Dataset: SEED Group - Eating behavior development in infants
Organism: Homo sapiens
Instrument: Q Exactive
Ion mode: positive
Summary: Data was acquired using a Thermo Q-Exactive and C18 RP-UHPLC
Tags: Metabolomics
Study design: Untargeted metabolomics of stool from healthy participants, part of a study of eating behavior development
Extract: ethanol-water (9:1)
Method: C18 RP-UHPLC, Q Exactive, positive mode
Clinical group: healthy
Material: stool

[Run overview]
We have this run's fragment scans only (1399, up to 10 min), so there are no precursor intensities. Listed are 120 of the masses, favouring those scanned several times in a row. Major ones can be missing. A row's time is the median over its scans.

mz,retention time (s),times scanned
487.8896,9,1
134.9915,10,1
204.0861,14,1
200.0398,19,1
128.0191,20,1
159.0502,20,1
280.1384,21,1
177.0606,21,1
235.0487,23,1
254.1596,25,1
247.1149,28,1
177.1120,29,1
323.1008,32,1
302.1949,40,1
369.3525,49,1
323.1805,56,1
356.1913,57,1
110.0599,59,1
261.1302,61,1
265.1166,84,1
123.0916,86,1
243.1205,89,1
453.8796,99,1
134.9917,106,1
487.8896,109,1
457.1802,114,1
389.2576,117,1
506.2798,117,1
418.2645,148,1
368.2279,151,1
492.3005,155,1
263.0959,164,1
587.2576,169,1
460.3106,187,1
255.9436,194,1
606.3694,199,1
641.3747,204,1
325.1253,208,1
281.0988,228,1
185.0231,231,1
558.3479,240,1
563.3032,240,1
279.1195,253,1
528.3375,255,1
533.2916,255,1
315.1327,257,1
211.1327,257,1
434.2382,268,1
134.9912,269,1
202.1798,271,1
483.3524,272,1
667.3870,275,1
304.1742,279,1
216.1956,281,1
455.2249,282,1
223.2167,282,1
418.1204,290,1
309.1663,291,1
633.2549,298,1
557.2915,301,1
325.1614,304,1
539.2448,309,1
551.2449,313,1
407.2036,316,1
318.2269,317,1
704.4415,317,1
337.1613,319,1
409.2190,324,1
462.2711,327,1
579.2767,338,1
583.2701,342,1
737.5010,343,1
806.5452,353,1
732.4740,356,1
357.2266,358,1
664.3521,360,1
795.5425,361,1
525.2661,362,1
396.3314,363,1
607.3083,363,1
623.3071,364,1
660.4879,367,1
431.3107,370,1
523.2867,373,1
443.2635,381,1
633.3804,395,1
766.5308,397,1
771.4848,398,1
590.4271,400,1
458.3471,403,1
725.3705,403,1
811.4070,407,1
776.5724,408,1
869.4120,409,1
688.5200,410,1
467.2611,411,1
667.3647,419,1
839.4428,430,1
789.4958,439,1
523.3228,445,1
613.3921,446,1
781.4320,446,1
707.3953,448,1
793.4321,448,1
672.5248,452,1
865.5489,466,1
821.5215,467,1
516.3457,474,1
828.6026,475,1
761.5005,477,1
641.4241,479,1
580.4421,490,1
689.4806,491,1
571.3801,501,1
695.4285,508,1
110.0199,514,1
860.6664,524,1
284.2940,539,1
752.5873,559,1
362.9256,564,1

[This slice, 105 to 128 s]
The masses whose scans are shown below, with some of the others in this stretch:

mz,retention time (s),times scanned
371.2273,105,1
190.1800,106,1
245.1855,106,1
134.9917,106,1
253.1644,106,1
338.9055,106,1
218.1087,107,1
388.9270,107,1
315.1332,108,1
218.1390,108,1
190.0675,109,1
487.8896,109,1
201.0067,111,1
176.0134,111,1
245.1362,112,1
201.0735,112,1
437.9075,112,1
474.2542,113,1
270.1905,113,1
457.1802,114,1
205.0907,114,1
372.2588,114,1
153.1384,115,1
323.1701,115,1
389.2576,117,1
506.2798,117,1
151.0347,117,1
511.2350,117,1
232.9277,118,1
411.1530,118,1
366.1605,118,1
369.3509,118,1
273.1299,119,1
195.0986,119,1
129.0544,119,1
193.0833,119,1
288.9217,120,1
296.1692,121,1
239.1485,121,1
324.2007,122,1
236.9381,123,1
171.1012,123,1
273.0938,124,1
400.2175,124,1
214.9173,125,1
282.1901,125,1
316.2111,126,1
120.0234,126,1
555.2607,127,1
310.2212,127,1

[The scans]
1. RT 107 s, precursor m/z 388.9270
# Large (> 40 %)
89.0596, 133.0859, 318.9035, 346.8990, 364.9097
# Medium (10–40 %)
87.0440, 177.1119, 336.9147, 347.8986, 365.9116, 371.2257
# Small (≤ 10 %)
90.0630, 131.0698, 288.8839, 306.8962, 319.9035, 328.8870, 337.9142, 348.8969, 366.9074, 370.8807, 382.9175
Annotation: Reads as inorganic or metal-containing ion.

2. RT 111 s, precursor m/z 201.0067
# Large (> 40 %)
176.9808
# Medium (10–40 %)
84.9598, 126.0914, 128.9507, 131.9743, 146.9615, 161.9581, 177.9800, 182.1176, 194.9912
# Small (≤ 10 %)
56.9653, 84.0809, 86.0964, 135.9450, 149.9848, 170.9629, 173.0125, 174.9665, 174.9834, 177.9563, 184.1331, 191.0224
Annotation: Reads as inorganic or metal-containing ion.

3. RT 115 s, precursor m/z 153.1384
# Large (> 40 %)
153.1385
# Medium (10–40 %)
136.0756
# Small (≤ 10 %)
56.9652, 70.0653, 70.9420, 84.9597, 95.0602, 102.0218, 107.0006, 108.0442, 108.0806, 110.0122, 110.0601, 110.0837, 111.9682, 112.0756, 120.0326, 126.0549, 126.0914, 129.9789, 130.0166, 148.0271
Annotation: Tentative composition C9H17N2+.

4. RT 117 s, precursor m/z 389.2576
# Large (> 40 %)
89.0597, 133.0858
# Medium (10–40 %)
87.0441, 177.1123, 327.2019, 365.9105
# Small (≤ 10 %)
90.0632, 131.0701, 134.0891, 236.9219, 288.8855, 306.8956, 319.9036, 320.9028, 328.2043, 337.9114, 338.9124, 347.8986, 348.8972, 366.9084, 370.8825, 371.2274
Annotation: Fragments with one fitting formula: 89.0597 C4H9O2+, 87.0441 C4H7O2+. Commonly read as 89.0597 (polyethylene glycol unit), though other structures fit.

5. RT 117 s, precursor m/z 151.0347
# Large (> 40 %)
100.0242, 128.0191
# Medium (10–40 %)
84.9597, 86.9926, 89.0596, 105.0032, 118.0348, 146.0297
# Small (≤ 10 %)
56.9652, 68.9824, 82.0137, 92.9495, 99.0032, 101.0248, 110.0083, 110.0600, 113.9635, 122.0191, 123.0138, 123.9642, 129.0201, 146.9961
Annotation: Likely magnesium adduct ion: MgC5H7N2O2+. This scan alone may not settle the call.

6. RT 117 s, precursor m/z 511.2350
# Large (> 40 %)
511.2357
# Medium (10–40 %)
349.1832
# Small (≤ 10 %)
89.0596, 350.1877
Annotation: Likely formula C20H40O13 ([M+Na]+, ion C20H40NaO13+). Likely class: Organooxygen compounds. This ion alone may not settle the call.
Assigned peaks:
- 349.1832 C14H30NaO8+
- 511.2357 C20H40NaO13+ (precursor)

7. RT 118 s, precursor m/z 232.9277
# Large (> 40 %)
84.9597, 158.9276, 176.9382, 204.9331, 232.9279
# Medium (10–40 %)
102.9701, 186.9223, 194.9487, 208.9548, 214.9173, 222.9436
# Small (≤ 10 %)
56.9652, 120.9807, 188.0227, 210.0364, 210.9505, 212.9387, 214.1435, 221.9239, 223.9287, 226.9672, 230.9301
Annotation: Reads as inorganic or metal-containing ion.

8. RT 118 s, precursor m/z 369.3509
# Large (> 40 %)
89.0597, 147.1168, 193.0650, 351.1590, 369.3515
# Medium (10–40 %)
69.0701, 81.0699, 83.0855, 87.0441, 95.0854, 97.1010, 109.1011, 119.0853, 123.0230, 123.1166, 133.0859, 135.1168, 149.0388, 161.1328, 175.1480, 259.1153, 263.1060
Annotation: Tentative composition C27H45+.

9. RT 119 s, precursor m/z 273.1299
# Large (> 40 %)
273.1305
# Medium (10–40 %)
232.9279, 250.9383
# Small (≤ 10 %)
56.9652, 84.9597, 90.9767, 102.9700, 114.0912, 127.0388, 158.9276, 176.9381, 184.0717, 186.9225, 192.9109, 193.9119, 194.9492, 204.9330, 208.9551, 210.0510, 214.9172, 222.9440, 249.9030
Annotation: Reads as inorganic or metal-containing ion.

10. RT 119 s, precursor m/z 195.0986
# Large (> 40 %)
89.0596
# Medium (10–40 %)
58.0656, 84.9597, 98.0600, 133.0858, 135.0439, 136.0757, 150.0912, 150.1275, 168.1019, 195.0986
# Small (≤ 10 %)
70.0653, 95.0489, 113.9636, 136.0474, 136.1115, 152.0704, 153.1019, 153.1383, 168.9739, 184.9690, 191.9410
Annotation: Tentative composition C9H16NaO3+. This ion alone may not settle the call.

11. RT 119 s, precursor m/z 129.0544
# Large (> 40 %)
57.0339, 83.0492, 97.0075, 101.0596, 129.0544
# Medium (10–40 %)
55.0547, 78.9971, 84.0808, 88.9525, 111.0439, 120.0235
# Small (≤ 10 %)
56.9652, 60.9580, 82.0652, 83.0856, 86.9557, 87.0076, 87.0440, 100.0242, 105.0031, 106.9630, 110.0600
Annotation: Neutral losses: H2O to 111.0439, CO to 101.0596, CH2O2 to 83.0492, C2H2O3 to 55.0547. Fragments with one fitting formula: 111.0439 C6H7O2+, 101.0596 C5H9O2+, 87.0440 C4H7O2+, 83.0492 C5H7O+, 57.0339 C3H5O+, 55.0547 C4H7+.

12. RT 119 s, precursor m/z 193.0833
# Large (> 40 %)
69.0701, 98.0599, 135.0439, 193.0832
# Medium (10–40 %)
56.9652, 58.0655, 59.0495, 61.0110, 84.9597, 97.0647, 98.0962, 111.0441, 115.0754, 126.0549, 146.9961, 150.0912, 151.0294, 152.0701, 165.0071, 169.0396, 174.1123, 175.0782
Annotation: Composition C9H14NaO3+; not identified further. This ion alone may not settle the call.

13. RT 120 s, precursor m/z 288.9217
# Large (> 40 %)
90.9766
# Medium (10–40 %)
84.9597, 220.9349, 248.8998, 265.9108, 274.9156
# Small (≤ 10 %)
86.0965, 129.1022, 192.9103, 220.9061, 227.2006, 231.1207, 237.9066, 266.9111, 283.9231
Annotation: Reads as inorganic or metal-containing ion.

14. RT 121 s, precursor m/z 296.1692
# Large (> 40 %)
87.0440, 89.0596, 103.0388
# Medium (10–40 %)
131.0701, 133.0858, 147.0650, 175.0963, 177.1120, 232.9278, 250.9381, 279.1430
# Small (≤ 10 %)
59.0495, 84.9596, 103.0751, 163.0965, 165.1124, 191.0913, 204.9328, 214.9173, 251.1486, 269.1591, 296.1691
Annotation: [M+NH4]+ of C12H22O7; best candidate, uncertain: 1,4,7,10,13,16-hexaoxacyclooctadecan-2-one, O=C1COCCOCCOCCOCCOCCO1.
Ranked candidates for C12H22O7 [M+NH4]+:
- 1,4,7,10,13,16-hexaoxacyclooctadecan-2-one, O=C1COCCOCCOCCOCCOCCO1, p=0.64
- other, p=0.36
Assigned peaks:
- 59.0495 C3H7O+
- 87.0440 C4H7O2+
- 89.0596 C4H9O2+
- 103.0388 C4H7O3+
- 103.0751 C5H11O2+
- 131.0701 C6H11O3+
- 147.0650 C6H11O4+
- 163.0965 C7H15O4+
- 165.1124 C7H17O4+
- 175.0963 C8H15O4+
- 177.1120 C8H17O4+
- 191.0913 C8H15O5+
- 251.1486 C11H23O6+
- 269.1591 C11H25O7+
- 279.1430 C12H23O7+
- 296.1691 C12H26NO7+ (precursor)

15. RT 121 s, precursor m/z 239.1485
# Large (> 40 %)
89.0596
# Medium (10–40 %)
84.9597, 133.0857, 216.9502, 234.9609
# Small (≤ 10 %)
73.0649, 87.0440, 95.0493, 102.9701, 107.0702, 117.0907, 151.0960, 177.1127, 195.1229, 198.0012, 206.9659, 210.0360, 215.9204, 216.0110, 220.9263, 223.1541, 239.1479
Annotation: [M+H]+ of C10H22O6, probably pentaethylene glycol, OCCOCCOCCOCCOCCO. Likely class: Organooxygen compounds.
Ranked candidates for C10H22O6 [M+H]+:
- pentaethylene glycol, OCCOCCOCCOCCOCCO, p=0.87
- other, p=0.13
Assigned peaks:
- 89.0596 C4H9O2+ (*CCOCCO)
- 117.0907 C6H13O2+
- 239.1479 C10H23O6+ (precursor)

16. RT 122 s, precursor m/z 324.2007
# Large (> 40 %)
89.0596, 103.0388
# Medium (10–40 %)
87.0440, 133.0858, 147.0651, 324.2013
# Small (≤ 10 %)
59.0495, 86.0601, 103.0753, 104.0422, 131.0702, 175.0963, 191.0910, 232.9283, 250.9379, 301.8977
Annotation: [M+CH3CN+H]+ of C12H26O7; best candidate, uncertain: Hexaethylene glycol, OCCOCCOCCOCCOCCOCCO. This ion alone may not settle the call.
Assigned peaks:
- 59.0495 C3H7O+
- 86.0601 C4H8NO+
- 87.0440 C4H7O2+
- 89.0596 C4H9O2+
- 103.0388 C4H7O3+
- 103.0753 C5H11O2+
- 131.0702 C6H11O3+
- 147.0651 C6H11O4+
- 324.2013 C14H30NO7+ (precursor)

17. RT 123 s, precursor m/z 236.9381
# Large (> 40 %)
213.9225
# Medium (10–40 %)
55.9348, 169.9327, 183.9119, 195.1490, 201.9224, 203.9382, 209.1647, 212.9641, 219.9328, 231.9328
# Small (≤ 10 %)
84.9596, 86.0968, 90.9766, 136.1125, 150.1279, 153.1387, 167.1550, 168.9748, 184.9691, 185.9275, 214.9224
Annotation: Reads as inorganic or metal-containing ion.

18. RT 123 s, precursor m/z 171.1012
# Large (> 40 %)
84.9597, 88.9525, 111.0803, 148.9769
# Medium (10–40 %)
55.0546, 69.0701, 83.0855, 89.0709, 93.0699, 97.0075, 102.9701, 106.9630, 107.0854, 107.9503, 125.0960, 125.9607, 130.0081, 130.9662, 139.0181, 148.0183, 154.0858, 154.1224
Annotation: Likely formula C9H14O3 ([M+H]+, ion C9H15O3+). Some main peaks are unassigned, so the spectrum may be mixed.

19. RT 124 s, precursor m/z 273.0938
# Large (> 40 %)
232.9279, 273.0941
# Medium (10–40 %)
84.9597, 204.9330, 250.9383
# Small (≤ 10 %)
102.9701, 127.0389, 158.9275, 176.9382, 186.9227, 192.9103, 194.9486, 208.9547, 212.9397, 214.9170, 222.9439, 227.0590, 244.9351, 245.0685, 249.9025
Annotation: Reads as inorganic or metal-containing ion.

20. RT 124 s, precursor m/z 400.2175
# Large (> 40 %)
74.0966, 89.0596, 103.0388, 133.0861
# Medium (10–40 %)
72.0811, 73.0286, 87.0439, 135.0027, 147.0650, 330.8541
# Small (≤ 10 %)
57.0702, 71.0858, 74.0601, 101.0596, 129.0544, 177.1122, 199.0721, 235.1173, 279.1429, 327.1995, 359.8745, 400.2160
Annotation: Tentative composition C17H30N5O6+. This scan alone may not settle the call.
Assigned peaks:
- 57.0702 C4H9+
- 72.0811 C4H10N+
- 73.0286 C3H5O2+
- 74.0601 C3H8NO+
- 74.0966 C4H12N+
- 87.0439 C4H7O2+
- 89.0596 C4H9O2+
- 101.0596 C5H9O2+
- 103.0388 C4H7O3+
- 129.0544 C6H9O3+
- 135.0027 C2H3N2O5+
- 147.0650 C6H11O4+
- 177.1122 C8H17O4+
- 199.0721 C8H11N2O4+
- 235.1173 C10H19O6+
- 400.2160 C17H30N5O6+ (precursor)

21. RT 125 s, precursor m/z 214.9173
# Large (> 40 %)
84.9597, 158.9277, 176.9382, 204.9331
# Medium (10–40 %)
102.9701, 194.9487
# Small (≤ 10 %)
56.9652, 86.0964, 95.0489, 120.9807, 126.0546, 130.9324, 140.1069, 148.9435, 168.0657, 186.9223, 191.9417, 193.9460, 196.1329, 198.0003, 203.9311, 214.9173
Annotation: Reads as inorganic or metal-containing ion.

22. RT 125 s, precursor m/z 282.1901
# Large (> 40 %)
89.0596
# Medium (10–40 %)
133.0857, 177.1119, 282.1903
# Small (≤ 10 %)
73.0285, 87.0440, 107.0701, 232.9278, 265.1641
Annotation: [M+NH4]+ of C12H24O6, probably 18-Crown-6, C1COCCOCCOCCOCCOCCO1. Likely class: Organooxygen compounds.
Ranked candidates for C12H24O6 [M+NH4]+:
- 18-Crown-6, C1COCCOCCOCCOCCOCCO1, p=0.79
- other, p=0.21
Assigned peaks:
- 89.0596 C4H9O2+
- 177.1119 C8H17O4+
- 282.1903 C12H28NO6+ (precursor)

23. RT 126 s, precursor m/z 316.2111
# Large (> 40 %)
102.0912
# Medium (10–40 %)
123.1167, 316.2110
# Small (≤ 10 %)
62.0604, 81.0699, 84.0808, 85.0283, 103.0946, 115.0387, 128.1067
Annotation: Likely formula C16H29NO5 ([M+H]+, ion C16H30NO5+). Likely class: Fatty Acyls.
Ranked candidates for C16H29NO5 [M+H]+:
- COC(=O)CCC(=O)OCCN1C(C)(C)CC(O)CC1(C)C, p=0.11
- CC1(C)CC(OC(=O)CCCC(=O)O)CC(C)(C)N1CCO (in silico), p=0.03
- COC(=O)CCC(=O)OC1CC(C)(C)N(CCO)C(C)(C)C1 (in silico), p=0.03
- other, p=0.83
Assigned peaks:
- 62.0604 C2H8NO+
- 81.0699 C6H9+
- 102.0912 C5H12NO+
- 115.0387 C5H7O3+
- 123.1167 C9H15+
- 316.2110 C16H30NO5+ (precursor)

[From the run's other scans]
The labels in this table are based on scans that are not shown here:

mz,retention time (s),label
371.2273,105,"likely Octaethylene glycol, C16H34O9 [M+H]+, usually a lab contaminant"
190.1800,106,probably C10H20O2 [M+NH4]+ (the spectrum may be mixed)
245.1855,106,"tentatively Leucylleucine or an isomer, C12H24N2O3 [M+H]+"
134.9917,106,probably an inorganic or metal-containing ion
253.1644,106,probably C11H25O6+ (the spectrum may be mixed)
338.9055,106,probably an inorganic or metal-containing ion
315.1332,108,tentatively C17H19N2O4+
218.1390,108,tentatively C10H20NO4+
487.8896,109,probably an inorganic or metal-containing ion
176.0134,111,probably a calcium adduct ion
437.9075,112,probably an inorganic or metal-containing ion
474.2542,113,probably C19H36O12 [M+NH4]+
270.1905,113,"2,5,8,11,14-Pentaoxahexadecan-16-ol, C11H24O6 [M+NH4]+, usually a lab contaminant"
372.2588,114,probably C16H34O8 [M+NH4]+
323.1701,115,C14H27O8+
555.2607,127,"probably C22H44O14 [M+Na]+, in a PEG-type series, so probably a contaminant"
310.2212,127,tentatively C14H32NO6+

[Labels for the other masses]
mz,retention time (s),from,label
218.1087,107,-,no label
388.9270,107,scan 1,probably an inorganic or metal-containing ion
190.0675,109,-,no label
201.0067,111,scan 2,probably an inorganic or metal-containing ion
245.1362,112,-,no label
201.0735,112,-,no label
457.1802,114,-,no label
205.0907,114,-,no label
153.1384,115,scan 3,tentatively C9H17N2+
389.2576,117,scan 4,no label
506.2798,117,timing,"probably [M+NH4]+ of the molecule that gives 511.2350 (C20H40O13), in a PEG-type series, so probably a contaminant"
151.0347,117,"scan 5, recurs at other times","probably a magnesium adduct ion (perhaps background, or a peak's tail)"
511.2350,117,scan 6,"probably C20H40O13 [M+Na]+, in a PEG-type series, so probably a contaminant"
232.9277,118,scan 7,probably an inorganic or metal-containing ion
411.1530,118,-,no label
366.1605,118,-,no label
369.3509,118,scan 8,tentatively C27H45+
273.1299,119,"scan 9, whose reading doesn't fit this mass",no label
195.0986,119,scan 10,tentatively C9H16NaO3+
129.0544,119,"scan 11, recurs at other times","no label (perhaps background, or a peak's tail)"
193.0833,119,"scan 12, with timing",probably [M+Na]+ of the molecule that gives 171.1012 (C9H14O3)
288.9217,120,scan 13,probably an inorganic or metal-containing ion
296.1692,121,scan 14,"tentatively 1,4,7,10,13,16-hexaoxacyclooctadecan-2-one, C12H22O7 [M+NH4]+, usually a lab contaminant"
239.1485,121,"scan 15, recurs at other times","likely pentaethylene glycol, C10H22O6 [M+H]+, usually a lab contaminant (perhaps background, or a peak's tail)"
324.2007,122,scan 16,"tentatively Hexaethylene glycol, C12H26O7 [M+CH3CN+H]+, usually a lab contaminant"
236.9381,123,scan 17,probably an inorganic or metal-containing ion
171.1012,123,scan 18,probably C9H14O3 [M+H]+ (the spectrum may be mixed)
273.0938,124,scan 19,probably an inorganic or metal-containing ion
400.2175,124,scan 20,tentatively C17H30N5O6+
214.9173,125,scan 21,probably an inorganic or metal-containing ion
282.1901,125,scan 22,"likely 18-Crown-6, C12H24O6 [M+NH4]+, usually a lab contaminant"
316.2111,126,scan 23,probably C16H29NO5 [M+H]+
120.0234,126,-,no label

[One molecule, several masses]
- At 117 s, 2 masses probably come from one molecule, C20H40O13, in a PEG-type series, so probably a contaminant: 511.2350 [M+Na]+ and 506.2798 [M+NH4]+.
- At 123 s, 2 masses probably come from one molecule, C9H14O3: 171.1012 [M+H]+ and 193.0833 [M+Na]+.